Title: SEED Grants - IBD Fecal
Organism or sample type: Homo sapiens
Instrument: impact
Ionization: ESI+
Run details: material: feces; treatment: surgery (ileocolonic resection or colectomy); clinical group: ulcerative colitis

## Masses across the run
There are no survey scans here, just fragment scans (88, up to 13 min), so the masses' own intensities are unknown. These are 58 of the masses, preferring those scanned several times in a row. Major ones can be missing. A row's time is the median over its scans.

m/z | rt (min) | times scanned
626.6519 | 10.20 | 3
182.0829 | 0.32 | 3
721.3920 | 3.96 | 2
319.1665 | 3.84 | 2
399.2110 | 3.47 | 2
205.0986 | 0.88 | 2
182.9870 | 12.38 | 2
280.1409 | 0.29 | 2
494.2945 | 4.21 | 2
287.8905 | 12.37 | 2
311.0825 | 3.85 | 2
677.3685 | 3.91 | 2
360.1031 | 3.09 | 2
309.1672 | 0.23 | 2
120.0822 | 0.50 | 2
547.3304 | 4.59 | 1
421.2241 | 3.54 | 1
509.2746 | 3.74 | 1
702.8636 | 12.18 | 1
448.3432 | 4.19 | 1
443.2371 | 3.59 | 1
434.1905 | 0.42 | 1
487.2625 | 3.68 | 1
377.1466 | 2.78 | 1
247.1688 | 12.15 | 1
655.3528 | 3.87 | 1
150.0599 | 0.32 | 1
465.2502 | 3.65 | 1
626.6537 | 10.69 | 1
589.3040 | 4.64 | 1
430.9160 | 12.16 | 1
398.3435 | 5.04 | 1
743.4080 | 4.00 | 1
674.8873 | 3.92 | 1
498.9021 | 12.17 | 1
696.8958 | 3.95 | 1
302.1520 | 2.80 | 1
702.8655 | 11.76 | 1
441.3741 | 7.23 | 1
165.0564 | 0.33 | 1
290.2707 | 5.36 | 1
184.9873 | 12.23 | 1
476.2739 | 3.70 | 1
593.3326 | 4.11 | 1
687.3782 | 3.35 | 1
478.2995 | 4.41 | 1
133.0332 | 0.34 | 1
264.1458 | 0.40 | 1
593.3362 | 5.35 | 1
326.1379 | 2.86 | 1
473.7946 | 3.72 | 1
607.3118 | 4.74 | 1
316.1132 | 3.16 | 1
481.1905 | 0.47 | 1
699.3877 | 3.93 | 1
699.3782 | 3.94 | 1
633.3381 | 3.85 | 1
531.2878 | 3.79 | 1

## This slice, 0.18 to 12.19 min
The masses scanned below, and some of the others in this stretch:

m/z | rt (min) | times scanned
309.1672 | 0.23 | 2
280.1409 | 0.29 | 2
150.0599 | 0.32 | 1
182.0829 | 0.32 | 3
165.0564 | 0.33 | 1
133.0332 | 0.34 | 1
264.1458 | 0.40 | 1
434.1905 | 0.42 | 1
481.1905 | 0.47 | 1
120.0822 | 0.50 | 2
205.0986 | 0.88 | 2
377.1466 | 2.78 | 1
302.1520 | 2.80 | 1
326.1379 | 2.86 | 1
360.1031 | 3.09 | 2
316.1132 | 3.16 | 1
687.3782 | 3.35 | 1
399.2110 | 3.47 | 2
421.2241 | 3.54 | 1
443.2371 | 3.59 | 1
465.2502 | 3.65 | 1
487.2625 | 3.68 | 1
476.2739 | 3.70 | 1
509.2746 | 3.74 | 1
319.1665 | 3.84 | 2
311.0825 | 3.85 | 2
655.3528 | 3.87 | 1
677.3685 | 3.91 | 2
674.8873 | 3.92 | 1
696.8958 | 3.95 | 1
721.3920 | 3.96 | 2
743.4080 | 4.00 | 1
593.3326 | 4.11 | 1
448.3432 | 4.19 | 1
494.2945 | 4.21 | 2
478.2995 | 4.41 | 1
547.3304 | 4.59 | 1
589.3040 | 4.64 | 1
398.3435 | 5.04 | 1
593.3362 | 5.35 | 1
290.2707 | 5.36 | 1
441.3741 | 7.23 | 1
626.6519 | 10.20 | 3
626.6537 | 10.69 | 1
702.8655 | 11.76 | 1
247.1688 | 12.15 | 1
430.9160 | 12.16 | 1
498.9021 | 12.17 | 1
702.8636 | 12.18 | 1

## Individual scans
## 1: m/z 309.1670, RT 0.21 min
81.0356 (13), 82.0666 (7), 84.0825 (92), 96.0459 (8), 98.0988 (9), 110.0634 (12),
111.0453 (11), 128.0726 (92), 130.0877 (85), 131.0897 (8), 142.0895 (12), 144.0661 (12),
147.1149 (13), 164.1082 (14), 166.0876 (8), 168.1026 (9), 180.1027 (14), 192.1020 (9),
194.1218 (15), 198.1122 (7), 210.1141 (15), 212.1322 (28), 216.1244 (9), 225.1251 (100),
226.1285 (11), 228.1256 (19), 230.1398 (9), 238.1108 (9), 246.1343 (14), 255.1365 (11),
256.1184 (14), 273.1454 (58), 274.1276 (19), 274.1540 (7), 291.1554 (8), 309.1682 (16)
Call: Ion formula probably C12H25N2O7+. A better scan would help confirm this.

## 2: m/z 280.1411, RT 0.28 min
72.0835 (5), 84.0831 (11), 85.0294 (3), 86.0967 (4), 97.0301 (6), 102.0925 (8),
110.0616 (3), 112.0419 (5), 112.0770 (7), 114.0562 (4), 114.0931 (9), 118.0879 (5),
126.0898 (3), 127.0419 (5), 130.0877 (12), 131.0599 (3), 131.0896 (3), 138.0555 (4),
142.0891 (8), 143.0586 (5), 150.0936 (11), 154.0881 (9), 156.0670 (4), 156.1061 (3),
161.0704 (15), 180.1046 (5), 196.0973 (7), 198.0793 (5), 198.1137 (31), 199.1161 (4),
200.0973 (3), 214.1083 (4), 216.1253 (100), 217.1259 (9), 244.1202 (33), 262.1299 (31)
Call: Ion formula C11H22NO7+; adduct and structure open. A better scan would help confirm this. Some main peaks are unassigned, so the spectrum may be mixed.

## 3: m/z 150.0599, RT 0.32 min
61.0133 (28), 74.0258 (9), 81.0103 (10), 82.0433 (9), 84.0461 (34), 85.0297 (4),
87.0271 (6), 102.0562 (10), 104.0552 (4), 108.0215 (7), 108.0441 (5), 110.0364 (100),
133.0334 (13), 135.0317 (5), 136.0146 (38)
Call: Precursor loses NH3 to 133.0334, CH4S to 102.0562.

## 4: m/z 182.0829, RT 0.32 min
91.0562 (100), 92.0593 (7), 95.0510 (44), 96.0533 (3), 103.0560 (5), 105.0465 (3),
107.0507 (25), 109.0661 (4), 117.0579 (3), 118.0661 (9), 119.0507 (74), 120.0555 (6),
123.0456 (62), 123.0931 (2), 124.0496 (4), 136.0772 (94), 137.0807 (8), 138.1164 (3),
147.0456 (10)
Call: Precursor loses H2O + NH3 to 147.0456, CH2O2 to 136.0772, C2H5NO2 to 107.0507. Fragments with one fitting formula: 118.0661 C8H8N+.

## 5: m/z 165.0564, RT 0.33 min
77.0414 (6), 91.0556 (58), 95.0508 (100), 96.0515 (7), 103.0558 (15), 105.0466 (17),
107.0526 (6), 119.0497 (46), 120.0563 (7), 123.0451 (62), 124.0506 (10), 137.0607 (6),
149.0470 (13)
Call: Precursor loses C2H2O to 123.0451, CH2O2 to 119.0497, C2H2O3 to 91.0556. Fragments with one fitting formula: 137.0607 C8H9O2+.

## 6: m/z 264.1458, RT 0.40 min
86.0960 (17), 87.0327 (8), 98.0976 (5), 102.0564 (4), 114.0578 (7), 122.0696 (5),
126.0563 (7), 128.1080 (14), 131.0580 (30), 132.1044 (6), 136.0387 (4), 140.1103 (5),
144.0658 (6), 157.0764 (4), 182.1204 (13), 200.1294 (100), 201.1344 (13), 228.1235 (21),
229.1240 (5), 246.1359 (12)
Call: Ion formula C11H22NO6+; adduct and structure open. A better scan would help confirm this.

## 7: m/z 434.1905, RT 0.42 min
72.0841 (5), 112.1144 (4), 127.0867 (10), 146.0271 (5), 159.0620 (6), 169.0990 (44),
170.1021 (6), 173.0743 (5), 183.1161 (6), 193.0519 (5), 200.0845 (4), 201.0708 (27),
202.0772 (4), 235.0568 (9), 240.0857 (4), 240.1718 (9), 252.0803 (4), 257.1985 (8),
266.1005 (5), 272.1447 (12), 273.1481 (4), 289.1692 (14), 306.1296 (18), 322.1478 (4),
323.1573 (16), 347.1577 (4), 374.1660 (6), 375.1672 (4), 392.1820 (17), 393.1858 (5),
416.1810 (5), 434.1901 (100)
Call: Likely formula C17H31N5O4S2 ([M+H]+, ion C17H32N5O4S2+). A better scan would help confirm this. Estimated probability 0.81.
Assigned peaks:
  434.1901 = precursor
  416.1810 = C17H30N5O3S2+ (loss of H2O)
  374.1660 = C15H28N5O2S2+ (loss of C2H4O2)
  347.1577 = C14H27N4O2S2+ (loss of C3H5NO2)
  323.1573 = C12H27N4O2S2+
  322.1478 = C14H28NO3S2+
  306.1296 = C12H24N3O2S2+
  289.1692 = C12H25N4O2S+
  252.0803 = C11H14N3O2S+
  200.0845 = C8H14N3OS+
  183.1161 = C14H15+
  173.0743 = C7H13N2OS+
  146.0271 = C5H8NO2S+
  127.0867 = C6H11N2O+

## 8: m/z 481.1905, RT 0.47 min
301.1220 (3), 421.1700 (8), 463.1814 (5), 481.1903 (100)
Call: Likely formula C18H34O13 ([M+Na]+, ion C18H34NaO13+). A better scan would help confirm this. Estimated probability 0.83.
Assigned peaks:
  481.1903 = precursor
  463.1814 = C18H32NaO12+ (loss of H2O)

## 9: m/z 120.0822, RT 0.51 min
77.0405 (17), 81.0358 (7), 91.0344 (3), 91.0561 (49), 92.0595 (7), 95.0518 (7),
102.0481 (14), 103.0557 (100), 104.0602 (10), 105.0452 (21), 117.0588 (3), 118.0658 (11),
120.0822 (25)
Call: Precursor loses NH3 to 103.0557. Fragments with one fitting formula: 118.0658 C8H8N+.

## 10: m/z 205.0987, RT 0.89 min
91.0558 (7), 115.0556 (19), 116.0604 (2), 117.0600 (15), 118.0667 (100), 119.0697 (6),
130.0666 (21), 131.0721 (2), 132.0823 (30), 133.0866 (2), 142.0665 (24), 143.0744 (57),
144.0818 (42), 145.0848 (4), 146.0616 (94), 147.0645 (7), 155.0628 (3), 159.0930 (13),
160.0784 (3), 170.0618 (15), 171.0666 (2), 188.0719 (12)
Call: Ion formula probably C11H13N2O2+. A better scan would help confirm this. Some main peaks are unassigned, so the spectrum may be mixed.

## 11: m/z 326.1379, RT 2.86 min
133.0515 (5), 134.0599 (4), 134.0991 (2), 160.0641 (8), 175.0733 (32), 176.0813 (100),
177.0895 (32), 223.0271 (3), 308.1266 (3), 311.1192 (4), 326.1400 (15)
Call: Ion formula probably C15H16N7O2+. Estimated probability 0.67.
Possible structures for C15H15N7O2 [M+H]+ (probability):
  CN(Cc1cnc2nc(N)nc(N)c2n1)c1ccc(C(=O)O)cc1 21%
  something else 79%
Assigned peaks:
  176.0813 = C9H10N3O+
  175.0733 = C7H7N6+
  133.0515 = C6H5N4+

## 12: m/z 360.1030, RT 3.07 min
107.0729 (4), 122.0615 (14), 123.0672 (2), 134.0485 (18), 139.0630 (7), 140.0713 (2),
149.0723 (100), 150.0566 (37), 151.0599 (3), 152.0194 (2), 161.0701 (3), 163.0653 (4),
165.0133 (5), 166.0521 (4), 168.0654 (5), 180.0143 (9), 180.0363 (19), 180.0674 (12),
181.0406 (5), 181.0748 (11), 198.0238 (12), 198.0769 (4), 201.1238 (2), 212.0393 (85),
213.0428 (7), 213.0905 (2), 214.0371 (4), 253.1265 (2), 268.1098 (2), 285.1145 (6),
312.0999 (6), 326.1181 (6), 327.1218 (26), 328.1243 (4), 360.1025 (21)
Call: Omeprazole sulfide 5-carboxylic acid, COc1ccc2nc(SCc3ncc(C(=O)O)c(OC)c3C)[nH]c2c1; C17H17N3O4S, [M+H]+. No standard was run. Estimated probability 0.91.
Possible structures for C17H17N3O4S [M+H]+ (probability):
  Omeprazole sulfide 5-carboxylic acid, COc1ccc2nc(SCc3ncc(C(=O)O)c(OC)c3C)[nH]c2c1 91%
  something else 9%
Assigned peaks:
  360.1025 = precursor
  181.0748 = C12H9N2+
  168.0654 = C8H10NO3+ from *c1ncc(C(=O)O)c(OC)c1C
  166.0521 = C5H12NO3S+

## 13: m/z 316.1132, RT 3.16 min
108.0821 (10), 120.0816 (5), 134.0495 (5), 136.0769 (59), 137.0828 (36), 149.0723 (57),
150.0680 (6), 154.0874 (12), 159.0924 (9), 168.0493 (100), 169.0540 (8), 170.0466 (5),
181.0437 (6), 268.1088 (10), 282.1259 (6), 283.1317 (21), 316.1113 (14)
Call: Ion formula C16H18N3O2S+; adduct and structure open. A better scan would help confirm this.

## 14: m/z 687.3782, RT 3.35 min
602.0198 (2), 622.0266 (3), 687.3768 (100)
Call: Ion formula probably C29H60NaO16+. This ion alone may not settle the call.

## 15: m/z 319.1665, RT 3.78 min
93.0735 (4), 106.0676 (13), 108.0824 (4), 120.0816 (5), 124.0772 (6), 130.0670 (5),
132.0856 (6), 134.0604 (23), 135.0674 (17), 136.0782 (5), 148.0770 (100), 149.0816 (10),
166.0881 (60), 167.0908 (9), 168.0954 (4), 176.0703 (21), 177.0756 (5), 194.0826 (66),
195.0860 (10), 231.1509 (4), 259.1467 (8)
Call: Ion formula C17H23N2O4+; adduct and structure open. A better scan would help confirm this.

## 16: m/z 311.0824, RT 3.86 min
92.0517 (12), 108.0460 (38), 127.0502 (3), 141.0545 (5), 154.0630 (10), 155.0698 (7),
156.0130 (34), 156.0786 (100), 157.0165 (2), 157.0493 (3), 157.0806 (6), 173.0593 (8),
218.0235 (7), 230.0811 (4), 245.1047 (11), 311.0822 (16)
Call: Likely Sulfadimethoxine, COc1cc(NS(=O)(=O)c2ccc(N)cc2)nc(OC)n1 (C12H14N4O4S, [M+H]+). Estimated probability 0.79.
Possible structures for C12H14N4O4S [M+H]+ (probability):
  Sulfadimethoxine, COc1cc(NS(=O)(=O)c2ccc(N)cc2)nc(OC)n1 79%
  sulphamoprine, COc1cc(OC)nc(NS(=O)(=O)c2ccc(N)cc2)n1 9%
  Sulfadoxine, COc1ncnc(NS(=O)(=O)c2ccc(N)cc2)c1OC 5%
  something else 7%
Assigned peaks:
  311.0822 = precursor
  245.1047 = C12H13N4O2+ (loss of H2O2S)
  218.0235 = C6H8N3O4S+ from *S(=O)(=O)Nc1cc(OC)nc(OC)n1
  155.0698 = C8H11O3+
  141.0545 = C7H9O3+
  92.0517 = C3H10NS+

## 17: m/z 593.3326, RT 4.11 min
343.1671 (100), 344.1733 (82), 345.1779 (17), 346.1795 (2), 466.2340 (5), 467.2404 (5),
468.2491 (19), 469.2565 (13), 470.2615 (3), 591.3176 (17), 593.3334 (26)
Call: Likely formula C33H44N4O6 ([M+H]+, ion C33H45N4O6+). Estimated probability 0.72.
Possible structures for C33H44N4O6 [M+H]+ (probability):
  CCC1=C(C)C(Cc2[nH]c(C=C3N=C(CC4NC(=O)C(C)C4CC)C(C)=C3CCC(=O)O)c(CCC(=O)O)c2C)NC1=O (in silico) 16%
  something else 84%
Assigned peaks:
  593.3334 = precursor
  469.2565 = C28H37O6+
  467.2404 = C28H35O6+
  344.1733 = C22H22N3O+

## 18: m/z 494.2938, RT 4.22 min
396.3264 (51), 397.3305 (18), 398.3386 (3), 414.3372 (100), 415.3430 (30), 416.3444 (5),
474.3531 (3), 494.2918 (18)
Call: Likely formula C27H43NO5S ([M+H]+, ion C27H44NO5S+). Estimated probability 0.81.
Assigned peaks:
  494.2918 = precursor
  414.3372 = C27H44NO2+ (loss of SO3)
  396.3264 = C27H42NO+ (loss of H2O4S)

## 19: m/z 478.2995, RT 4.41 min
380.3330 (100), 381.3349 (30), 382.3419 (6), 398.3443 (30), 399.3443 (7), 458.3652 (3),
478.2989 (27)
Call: Ion formula probably C27H44NO4S+. Estimated probability 0.63.
Assigned peaks:
  478.2989 = precursor
  398.3443 = C27H44NO+ (loss of SO3)
  380.3330 = C27H42N+ (loss of H2O4S)

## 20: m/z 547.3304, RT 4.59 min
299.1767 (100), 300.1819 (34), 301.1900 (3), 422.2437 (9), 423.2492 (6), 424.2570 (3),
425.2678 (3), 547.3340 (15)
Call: Likely formula C32H42N4O4 ([M+H]+, ion C32H43N4O4+). A better scan would help confirm this. Estimated probability 0.75.
Assigned peaks:
  423.2492 = C27H35O4+

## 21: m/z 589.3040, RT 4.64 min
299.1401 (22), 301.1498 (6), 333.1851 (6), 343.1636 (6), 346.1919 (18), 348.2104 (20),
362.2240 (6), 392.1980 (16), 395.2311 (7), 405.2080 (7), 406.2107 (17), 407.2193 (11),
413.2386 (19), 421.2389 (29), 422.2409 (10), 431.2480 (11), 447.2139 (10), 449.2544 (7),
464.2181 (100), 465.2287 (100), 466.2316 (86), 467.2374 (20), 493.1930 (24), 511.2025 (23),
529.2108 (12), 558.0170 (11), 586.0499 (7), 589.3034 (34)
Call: Likely formula C33H40N4O6 ([M+H]+, ion C33H41N4O6+). Estimated probability 0.84.
Possible structures for C33H40N4O6 [M+H]+ (probability):
  CC=C1C(=CC2=NC(=Cc3[nH]c(CC4NC(=O)C(CC)=C4C)c(C)c3CCC(=O)O)C(CCC(=O)O)=C2C)NC(=O)C1C (in silico) 13%
  something else 87%
Assigned peaks:
  589.3034 = precursor
  466.2316 = C26H32N3O5+
  447.2139 = C28H31O5+
  431.2480 = C31H31N2+
  413.2386 = C19H33N4O6+
  406.2107 = C24H28N3O3+
  362.2240 = C23H28N3O+
  348.2104 = C15H30N3O6+
  346.1919 = C22H24N3O+
  343.1636 = C19H23N2O4+
  333.1851 = C23H25O2+
  301.1498 = C12H21N4O5+

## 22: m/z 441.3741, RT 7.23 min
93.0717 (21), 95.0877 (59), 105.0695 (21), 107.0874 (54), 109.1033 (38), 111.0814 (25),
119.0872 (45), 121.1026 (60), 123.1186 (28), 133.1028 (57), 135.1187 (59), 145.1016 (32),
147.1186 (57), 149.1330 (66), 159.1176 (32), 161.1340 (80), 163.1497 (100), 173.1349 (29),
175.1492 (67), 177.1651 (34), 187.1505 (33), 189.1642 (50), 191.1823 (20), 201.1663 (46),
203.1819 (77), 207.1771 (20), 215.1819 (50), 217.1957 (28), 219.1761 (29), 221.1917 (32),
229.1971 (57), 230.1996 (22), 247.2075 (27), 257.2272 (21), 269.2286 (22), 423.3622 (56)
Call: Ion formula C30H49O2+; adduct and structure open. A better scan would help confirm this.

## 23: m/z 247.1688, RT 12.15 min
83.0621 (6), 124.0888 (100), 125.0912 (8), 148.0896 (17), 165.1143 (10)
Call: Ion formula C12H19N6+; adduct and structure open. A better scan would help confirm this. Some main peaks are unassigned, so the spectrum may be mixed.

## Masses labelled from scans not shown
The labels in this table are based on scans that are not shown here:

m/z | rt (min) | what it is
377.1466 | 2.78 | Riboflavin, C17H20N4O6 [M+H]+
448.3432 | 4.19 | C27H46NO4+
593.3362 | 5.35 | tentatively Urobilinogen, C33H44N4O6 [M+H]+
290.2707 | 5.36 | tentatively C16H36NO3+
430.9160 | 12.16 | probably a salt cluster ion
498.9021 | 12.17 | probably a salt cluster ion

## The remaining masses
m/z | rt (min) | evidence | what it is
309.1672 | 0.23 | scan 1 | tentatively C12H25N2O7+
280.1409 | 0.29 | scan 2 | probably C11H22NO7+ (the spectrum may be mixed)
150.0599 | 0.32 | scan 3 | unknown
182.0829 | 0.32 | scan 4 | unknown
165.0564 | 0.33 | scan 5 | unknown
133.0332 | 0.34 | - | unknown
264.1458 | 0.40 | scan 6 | probably C11H22NO6+
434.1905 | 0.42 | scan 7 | probably C17H31N5O4S2 [M+H]+
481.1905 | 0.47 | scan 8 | probably C18H34O13 [M+Na]+
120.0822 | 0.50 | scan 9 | unknown
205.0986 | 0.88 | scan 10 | tentatively C11H13N2O2+ (the spectrum may be mixed)
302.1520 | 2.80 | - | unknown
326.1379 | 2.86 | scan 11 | tentatively C15H16N7O2+
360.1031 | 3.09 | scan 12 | Omeprazole sulfide 5-carboxylic acid, C17H17N3O4S [M+H]+
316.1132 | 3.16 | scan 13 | probably C16H18N3O2S+
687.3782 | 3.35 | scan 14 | tentatively C29H60NaO16+
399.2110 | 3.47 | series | probably a PEG-type polymer or detergent, one of a series 44.026 Da apart in neutral mass
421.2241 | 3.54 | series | probably a PEG-type polymer or detergent, one of a series 44.026 Da apart in neutral mass
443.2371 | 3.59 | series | probably a PEG-type polymer or detergent, one of a series 44.026 Da apart in neutral mass
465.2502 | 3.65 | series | probably a PEG-type polymer or detergent, one of a series 44.026 Da apart in neutral mass
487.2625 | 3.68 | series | probably a PEG-type polymer or detergent, one of a series 44.026 Da apart in neutral mass
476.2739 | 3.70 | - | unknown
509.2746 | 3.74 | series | probably a PEG-type polymer or detergent, one of a series 44.026 Da apart in neutral mass
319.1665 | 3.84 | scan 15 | probably C17H23N2O4+
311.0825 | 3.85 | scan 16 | likely Sulfadimethoxine, C12H14N4O4S [M+H]+, often an added standard
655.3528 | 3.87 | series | probably a PEG-type polymer or detergent, one of a series 44.026 Da apart in neutral mass
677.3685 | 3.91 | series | probably a PEG-type polymer or detergent, one of a series 44.026 Da apart in neutral mass
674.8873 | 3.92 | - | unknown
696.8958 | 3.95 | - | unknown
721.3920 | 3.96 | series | probably a PEG-type polymer or detergent, one of a series 44.026 Da apart in neutral mass
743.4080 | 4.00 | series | probably a PEG-type polymer or detergent, one of a series 44.026 Da apart in neutral mass
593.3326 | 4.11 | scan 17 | probably C33H44N4O6 [M+H]+
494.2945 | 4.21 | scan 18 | probably C27H43NO5S [M+H]+
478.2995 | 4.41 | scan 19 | tentatively C27H44NO4S+
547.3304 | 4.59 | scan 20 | probably C32H42N4O4 [M+H]+
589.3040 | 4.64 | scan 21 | probably C33H40N4O6 [M+H]+
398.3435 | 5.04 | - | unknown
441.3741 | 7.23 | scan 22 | probably C30H49O2+
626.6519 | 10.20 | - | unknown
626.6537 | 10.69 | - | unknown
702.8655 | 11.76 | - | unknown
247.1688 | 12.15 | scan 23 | probably C12H19N6+ (the spectrum may be mixed)
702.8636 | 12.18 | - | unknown